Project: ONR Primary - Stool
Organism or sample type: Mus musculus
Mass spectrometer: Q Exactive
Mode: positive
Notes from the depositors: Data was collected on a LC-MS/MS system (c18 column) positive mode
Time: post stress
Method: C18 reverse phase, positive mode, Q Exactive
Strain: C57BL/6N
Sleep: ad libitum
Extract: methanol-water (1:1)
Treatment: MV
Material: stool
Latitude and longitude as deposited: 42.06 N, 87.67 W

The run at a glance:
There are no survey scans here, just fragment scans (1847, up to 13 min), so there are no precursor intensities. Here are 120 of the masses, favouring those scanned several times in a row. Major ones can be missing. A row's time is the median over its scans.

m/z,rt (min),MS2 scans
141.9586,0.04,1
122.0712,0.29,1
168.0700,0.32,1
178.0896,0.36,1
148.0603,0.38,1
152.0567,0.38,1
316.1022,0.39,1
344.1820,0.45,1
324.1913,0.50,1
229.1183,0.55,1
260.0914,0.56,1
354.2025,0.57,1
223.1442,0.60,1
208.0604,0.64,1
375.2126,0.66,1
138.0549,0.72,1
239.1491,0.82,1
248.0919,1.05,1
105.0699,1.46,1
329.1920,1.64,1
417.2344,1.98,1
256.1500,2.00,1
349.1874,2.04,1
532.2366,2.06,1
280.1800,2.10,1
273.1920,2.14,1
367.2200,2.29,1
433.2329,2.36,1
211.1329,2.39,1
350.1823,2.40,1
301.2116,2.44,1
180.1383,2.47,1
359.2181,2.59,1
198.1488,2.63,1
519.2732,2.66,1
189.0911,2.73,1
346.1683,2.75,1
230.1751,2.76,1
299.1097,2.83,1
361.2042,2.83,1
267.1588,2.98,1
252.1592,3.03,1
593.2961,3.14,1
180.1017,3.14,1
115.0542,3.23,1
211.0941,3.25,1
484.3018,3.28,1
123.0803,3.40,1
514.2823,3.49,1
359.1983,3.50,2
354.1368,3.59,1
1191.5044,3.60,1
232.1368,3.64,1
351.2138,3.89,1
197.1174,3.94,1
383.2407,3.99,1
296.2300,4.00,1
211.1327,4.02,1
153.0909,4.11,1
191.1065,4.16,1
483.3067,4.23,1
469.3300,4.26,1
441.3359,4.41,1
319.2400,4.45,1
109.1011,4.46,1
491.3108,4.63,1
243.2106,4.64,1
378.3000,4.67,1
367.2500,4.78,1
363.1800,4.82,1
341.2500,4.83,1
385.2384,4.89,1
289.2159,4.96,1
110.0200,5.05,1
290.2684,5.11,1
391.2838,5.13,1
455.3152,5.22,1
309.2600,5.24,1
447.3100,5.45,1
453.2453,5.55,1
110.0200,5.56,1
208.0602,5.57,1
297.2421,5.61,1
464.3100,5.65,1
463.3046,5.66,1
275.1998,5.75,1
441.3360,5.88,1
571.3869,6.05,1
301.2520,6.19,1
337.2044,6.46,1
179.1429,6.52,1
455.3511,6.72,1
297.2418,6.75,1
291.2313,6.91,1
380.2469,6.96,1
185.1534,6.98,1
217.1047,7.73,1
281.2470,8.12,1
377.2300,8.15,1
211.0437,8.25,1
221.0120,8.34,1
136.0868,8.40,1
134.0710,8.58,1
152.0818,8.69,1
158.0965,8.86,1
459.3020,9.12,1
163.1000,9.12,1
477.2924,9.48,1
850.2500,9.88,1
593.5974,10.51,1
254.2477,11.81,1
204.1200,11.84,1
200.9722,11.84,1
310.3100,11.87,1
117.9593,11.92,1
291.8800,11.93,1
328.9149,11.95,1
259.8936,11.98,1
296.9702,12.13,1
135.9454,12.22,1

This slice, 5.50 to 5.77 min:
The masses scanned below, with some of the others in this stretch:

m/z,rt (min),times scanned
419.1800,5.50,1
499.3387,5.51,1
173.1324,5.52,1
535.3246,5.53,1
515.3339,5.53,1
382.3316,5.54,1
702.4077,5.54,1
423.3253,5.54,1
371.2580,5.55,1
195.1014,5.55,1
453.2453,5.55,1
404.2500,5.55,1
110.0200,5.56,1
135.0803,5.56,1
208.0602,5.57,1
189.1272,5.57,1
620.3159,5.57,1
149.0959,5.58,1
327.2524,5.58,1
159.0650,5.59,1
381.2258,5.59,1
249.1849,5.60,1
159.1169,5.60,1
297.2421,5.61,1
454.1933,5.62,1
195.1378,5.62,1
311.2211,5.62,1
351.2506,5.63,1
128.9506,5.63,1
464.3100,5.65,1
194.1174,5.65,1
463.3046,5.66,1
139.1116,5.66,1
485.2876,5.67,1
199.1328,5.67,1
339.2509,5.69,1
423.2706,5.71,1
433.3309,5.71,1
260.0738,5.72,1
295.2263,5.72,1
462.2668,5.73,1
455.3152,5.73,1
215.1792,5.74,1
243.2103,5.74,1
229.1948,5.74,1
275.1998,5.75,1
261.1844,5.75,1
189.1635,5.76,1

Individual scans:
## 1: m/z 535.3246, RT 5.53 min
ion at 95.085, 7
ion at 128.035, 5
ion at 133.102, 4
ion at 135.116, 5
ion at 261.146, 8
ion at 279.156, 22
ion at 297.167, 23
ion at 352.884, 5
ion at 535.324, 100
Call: Tentative composition C28H48NaO8+. This scan alone may not settle the call. Confidence 0.70.

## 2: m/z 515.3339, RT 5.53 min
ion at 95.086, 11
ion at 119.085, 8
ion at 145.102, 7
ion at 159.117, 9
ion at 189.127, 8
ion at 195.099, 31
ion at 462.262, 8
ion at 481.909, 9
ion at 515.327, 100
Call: By mass alone: 159.117 C12H15+, 119.085 C9H11+, 95.086 C7H11+.

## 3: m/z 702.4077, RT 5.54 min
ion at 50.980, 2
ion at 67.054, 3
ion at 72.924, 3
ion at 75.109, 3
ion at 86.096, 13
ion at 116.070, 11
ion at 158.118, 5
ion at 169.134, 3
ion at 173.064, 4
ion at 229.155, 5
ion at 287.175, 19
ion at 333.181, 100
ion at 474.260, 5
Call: By mass alone: 158.118 C8H16NO2+, 116.070 C5H10NO2+, 86.096 C5H12N+.

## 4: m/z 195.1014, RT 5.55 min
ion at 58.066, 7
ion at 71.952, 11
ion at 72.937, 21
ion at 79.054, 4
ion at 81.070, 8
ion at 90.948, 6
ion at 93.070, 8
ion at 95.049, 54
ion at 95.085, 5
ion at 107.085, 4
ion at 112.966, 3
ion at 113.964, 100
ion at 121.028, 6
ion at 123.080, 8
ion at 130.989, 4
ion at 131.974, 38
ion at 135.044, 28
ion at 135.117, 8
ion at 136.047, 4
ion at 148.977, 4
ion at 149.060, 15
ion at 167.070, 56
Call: Mass differences fit C2H4 to 167.070, C2H6O to 149.060. Fragment formulas: 167.070 C9H11O3+, 149.060 C9H9O2+, 135.044 C8H7O2+, 95.049 C6H7O+. Likely formula C11H14O3 ([M+H]+, ion C11H15O3+).

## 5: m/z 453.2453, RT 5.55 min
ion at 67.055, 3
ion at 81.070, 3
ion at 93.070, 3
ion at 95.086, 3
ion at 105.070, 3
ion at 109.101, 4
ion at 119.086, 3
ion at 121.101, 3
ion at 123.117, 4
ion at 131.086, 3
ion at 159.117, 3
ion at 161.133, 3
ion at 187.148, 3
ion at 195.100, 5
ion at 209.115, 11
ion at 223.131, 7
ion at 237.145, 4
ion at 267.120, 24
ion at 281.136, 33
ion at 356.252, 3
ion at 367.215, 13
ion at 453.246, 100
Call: Assigned ions: 281.136 C13H22NaO5+, 267.120 C12H20NaO5+, 223.131 C11H20NaO3+, 209.115 C10H18NaO3+. Tentative composition C22H38NaO8+. Confidence 0.55.

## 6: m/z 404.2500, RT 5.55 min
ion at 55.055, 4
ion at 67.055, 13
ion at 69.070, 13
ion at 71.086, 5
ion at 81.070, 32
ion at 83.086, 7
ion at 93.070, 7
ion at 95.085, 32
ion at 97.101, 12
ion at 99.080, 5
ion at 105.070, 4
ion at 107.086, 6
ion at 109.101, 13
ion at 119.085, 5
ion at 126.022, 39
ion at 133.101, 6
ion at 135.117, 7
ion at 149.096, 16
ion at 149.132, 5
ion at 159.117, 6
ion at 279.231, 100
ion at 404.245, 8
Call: By mass alone: 149.096 C10H13O+, 109.101 C8H13+, 95.085 C7H11+, 81.070 C6H9+, 69.070 C5H9+.

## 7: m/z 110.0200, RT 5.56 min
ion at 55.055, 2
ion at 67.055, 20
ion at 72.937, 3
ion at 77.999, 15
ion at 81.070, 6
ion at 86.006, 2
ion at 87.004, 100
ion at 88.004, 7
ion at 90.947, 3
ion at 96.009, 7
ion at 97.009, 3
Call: Not annotated.

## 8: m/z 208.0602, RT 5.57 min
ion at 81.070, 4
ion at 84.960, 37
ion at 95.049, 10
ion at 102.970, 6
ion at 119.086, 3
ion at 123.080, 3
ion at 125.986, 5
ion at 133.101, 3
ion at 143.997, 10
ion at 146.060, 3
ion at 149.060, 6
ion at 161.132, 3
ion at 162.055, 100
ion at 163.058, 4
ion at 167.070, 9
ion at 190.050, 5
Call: Mass differences fit CH2O2 to 162.055. Peaks explained: 162.055 C9H8NO2+, 149.060 C9H9O2+, 95.049 C6H7O+. Likely formula C10H9NO4 ([M+H]+, ion C10H10NO4+). Confidence 0.87.

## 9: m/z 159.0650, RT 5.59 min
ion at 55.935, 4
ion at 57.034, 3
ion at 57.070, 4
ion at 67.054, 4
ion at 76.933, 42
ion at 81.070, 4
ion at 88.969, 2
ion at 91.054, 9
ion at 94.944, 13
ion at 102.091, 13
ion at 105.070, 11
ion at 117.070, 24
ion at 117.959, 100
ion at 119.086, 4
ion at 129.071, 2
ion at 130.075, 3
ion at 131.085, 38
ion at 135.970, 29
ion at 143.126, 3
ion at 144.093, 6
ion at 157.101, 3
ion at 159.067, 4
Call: Likely inorganic or metal-containing ion. This scan alone may not settle the call. Confidence 0.78.

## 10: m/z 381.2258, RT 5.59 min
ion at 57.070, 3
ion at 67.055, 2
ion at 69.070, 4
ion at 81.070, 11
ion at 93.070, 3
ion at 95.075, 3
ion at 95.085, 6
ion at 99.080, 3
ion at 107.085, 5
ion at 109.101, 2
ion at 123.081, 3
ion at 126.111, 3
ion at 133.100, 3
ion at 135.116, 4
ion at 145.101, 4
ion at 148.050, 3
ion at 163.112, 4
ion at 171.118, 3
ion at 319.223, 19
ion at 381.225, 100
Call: By mass alone: 163.112 C11H15O+, 145.101 C11H13+, 107.085 C8H11+, 95.085 C7H11+, 81.070 C6H9+.

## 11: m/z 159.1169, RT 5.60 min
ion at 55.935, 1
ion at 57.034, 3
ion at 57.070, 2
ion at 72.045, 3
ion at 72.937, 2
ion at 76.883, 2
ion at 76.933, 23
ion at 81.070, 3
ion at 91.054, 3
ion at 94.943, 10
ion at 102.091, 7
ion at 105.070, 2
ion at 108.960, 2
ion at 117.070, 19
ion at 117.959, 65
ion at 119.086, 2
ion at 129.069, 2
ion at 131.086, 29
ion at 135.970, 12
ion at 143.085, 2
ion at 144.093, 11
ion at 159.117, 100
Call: Mass differences fit C2H4 to 131.086, C3H6 to 117.070. Assigned ions: 131.086 C10H11+, 117.070 C9H9+, 91.054 C7H7+, 81.070 C6H9+. Composition C12H15+; not identified further.

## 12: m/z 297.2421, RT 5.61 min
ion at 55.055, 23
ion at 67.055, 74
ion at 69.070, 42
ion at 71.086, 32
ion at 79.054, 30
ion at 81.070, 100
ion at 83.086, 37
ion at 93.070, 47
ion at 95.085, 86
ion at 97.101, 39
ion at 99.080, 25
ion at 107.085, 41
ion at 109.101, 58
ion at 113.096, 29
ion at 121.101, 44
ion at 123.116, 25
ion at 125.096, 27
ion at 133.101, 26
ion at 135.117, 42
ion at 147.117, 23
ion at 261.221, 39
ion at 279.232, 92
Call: Mass differences fit H2O to 279.232, 2 H2O to 261.221. Peaks explained: 279.232 C18H31O2+, 81.070 C6H9+. Tentatively the lipid FA 18:1;O2 (C18H34O4, [M+H-H2O]+). Confidence 0.54.

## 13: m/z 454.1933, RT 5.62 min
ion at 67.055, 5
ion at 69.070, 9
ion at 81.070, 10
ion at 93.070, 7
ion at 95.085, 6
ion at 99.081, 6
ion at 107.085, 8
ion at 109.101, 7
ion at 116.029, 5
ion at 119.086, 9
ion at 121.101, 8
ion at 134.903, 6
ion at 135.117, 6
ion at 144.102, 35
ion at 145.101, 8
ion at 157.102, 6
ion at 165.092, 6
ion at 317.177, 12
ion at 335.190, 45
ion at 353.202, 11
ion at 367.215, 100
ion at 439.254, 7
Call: By mass alone: 144.102 C7H14NO2+, 121.101 C9H13+, 119.086 C9H11+, 81.070 C6H9+, 69.070 C5H9+.

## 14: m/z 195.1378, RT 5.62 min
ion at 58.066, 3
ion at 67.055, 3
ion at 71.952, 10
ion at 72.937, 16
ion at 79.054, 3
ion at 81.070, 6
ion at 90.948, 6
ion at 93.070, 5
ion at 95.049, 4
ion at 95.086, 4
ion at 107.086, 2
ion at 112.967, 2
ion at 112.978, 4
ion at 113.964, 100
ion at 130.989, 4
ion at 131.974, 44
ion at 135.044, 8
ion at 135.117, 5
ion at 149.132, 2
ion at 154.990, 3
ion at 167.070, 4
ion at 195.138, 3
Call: Fragment formulas: 135.117 C10H15+, 93.070 C7H9+, 81.070 C6H9+. Likely formula C12H18O2 ([M+H]+, ion C12H19O2+). Much of the strong signal is not assigned to this ion.

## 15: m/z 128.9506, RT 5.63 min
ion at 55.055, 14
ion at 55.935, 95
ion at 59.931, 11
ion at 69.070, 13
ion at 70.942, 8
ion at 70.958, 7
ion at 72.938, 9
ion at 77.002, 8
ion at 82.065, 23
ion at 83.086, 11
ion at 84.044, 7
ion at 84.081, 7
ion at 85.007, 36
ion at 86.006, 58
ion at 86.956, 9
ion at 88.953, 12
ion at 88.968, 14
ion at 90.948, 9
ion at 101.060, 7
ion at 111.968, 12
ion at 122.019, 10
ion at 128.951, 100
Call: Likely inorganic or metal-containing ion. Confidence 0.80.

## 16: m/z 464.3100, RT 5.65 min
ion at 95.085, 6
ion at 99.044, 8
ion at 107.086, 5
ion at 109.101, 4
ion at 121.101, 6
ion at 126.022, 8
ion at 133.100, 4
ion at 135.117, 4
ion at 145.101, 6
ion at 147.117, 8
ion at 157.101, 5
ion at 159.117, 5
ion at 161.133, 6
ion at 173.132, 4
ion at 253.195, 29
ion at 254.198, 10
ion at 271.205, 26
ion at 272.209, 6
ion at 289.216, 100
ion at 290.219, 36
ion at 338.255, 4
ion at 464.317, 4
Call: By mass alone: 161.133 C12H17+, 147.117 C11H15+, 121.101 C9H13+, 99.044 C5H7O2+, 95.085 C7H11+.

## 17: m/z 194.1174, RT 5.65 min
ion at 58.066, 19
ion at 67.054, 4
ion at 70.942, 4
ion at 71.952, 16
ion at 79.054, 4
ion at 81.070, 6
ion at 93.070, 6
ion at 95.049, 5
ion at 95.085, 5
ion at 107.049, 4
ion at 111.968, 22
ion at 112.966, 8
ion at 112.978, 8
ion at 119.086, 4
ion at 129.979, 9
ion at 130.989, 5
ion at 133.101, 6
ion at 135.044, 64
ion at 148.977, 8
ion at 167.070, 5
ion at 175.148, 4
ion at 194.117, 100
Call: Mass differences fit C3H9N to 135.044. Fragments: 135.044 C8H7O2+, 133.101 C10H13+, 58.066 C3H8N+. Likely formula C11H16NO2 ([M]+, ion C11H16NO2+). Confidence 0.71.
Chance of each structure for C11H16NO2 [M]+: (4-carboxyphenyl)methyl-trimethylazanium, C[N+](C)(C)Cc1ccc(C(=O)O)cc1 (0.53) | something else (0.47)

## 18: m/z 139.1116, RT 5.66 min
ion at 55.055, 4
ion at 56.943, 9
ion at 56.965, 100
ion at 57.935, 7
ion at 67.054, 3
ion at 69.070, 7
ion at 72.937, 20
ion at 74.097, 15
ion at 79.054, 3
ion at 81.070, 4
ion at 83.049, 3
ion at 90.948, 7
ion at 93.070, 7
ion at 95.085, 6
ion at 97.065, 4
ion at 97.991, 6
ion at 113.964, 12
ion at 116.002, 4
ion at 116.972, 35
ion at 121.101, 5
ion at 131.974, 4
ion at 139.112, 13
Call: Composition C9H15O+; not identified further. Possibly formed in the source. Much of the strong signal is not assigned to this ion.

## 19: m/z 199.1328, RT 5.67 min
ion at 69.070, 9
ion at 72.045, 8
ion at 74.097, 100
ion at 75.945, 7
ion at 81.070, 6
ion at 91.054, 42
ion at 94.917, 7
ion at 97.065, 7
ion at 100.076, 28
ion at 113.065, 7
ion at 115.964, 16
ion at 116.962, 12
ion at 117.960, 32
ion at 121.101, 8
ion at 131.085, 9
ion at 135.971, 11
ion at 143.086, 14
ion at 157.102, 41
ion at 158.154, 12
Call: Composition C11H19O3+; not identified further. This scan alone may not settle the call. Much of the strong signal is not assigned to this ion.

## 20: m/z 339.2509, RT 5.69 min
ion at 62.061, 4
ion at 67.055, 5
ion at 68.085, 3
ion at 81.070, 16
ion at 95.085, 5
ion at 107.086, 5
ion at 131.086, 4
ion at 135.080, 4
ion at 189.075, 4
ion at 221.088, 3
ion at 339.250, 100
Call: By mass alone: 131.086 C10H11+, 107.086 C8H11+, 95.085 C7H11+, 81.070 C6H9+, 67.055 C5H7+.

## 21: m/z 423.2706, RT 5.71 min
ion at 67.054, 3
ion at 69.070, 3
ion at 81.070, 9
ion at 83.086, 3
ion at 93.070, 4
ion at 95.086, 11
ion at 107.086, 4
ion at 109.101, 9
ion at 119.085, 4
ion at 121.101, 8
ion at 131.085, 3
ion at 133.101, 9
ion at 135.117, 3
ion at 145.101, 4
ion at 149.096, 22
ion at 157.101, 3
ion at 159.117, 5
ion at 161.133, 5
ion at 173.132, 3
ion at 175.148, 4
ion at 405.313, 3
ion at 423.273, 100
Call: By mass alone: 149.096 C10H13O+, 133.101 C10H13+, 109.101 C8H13+, 95.086 C7H11+, 81.070 C6H9+. Formula candidates: C22H38F3O4+ 0.17. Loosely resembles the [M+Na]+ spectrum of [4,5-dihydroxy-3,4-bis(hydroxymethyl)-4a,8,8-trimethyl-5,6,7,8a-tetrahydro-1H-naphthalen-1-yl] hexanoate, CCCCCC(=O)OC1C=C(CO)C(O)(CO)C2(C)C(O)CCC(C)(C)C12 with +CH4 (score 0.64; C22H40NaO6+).

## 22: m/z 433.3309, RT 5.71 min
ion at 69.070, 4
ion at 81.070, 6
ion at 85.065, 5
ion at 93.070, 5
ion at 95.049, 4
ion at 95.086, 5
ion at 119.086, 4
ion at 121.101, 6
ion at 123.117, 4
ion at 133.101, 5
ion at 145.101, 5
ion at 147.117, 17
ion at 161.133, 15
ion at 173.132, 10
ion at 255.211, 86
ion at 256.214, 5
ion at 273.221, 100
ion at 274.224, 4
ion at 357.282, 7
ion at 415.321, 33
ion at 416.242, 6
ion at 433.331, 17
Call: Mass differences fit H2O to 415.321. Fragment formulas: 415.321 C27H43O3+, 273.221 C19H29O+, 255.211 C19H27+, 147.117 C11H15+. Tentatively Barbourgenin, CC1C2C(CC3C4CCC5CC(O)CCC5(C)C4CCC32C)OC12CCC(CO)CO2 or a related isomer (C27H44O4, [M+H]+). Confidence 0.50.
Chance of each structure for C27H44O4 [M+H]+: Barbourgenin, CC1C2C(CC3C4CCC5CC(O)CCC5(C)C4CCC32C)OC12CCC(CO)CO2 (0.05) | CC1C2C(CC3C4CCC5CC(O)CCC5(C)C4CCC32C)OC12CCC(C)(O)CO2 (0.05) | CC1COC2(OC3CC4C5CCC6CC(O)CCC6(C)C5CCC4(C)C3C2C)C(O)C1 (0.04) | CC1COC(C2(O)OC3CC4C5CCC6CC(O)CCC6(C)C5CCC4(C)C3C2C)C1 (0.03) | something else (0.83)

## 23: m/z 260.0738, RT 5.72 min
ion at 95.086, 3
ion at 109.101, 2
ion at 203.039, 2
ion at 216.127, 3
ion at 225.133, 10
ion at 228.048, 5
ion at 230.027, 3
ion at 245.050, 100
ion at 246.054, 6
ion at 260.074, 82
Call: Tentative composition C14H14NO2S+. Confidence 0.53.

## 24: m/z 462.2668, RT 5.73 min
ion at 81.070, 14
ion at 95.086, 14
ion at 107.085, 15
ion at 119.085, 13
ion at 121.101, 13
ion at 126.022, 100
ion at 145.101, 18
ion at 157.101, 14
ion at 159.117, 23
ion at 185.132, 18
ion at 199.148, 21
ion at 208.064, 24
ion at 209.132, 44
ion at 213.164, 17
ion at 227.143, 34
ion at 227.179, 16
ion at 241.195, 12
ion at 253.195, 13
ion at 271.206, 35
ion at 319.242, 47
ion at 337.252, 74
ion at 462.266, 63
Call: Fragments: 337.252 C24H33O+, 319.242 C24H31+, 209.132 C16H17+, 126.022 C2H8NO3S+. Tentative composition C26H40NO4S+. Confidence 0.64.

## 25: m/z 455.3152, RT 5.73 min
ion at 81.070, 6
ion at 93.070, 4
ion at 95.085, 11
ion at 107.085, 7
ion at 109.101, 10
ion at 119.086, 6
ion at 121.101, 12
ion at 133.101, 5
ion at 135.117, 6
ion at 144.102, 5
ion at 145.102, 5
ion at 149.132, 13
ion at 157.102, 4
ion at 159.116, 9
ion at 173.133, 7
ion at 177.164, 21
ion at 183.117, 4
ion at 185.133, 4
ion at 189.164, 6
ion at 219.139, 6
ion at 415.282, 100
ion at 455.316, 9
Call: Fragment formulas: 177.164 C13H21+, 149.132 C11H17+, 121.101 C9H13+, 95.085 C7H11+. Tentative composition C29H43O4+.

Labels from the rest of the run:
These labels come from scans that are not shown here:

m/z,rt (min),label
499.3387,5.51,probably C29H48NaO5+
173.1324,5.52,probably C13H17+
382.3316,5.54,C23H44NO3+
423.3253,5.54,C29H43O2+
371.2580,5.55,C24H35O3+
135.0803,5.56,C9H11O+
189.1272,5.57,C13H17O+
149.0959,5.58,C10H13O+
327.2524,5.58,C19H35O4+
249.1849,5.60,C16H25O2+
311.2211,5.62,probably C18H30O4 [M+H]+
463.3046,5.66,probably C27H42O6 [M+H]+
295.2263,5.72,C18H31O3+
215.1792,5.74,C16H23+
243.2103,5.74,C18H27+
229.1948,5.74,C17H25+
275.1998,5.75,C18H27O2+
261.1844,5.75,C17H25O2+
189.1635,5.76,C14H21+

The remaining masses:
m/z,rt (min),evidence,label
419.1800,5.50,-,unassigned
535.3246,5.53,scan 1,tentatively C28H48NaO8+
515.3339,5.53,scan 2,unassigned
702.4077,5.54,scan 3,unassigned
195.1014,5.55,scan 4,probably C11H14O3 [M+H]+
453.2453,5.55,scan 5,tentatively C22H38NaO8+
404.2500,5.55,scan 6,unassigned
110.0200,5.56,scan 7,unassigned
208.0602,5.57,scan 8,probably C10H9NO4 [M+H]+
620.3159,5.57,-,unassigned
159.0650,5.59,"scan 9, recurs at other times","probably an inorganic or metal-containing ion (perhaps background, or a peak's tail)"
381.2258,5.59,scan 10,unassigned
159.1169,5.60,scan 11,probably C12H15+
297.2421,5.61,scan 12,"tentatively FA 18:1;O2, C18H34O4 [M+H-H2O]+"
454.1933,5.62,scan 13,unassigned
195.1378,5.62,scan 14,probably C12H18O2 [M+H]+ (the spectrum may be mixed)
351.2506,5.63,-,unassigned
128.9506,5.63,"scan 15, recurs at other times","probably an inorganic or metal-containing ion (perhaps background, or a peak's tail)"
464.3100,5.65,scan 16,unassigned
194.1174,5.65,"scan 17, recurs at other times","probably C11H16NO2 [M]+ (perhaps background, or a peak's tail)"
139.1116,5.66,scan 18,probably C9H15O+ (the spectrum may be mixed)
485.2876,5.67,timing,probably [M+Na]+ of the molecule that gives 463.3046 (C27H42O6)
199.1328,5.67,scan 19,probably C11H19O3+ (the spectrum may be mixed)
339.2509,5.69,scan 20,unassigned
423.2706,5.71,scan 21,unassigned
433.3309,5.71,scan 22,"tentatively Barbourgenin or an isomer, C27H44O4 [M+H]+"
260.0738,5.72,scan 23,tentatively C14H14NO2S+
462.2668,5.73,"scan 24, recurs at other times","tentatively C26H40NO4S+ (perhaps background, or a peak's tail)"
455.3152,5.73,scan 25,tentatively C29H43O4+

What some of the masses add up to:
- At 5.66 min, 2 masses probably come from one molecule, C27H42O6: 463.3046 [M+H]+ and 485.2876 [M+Na]+.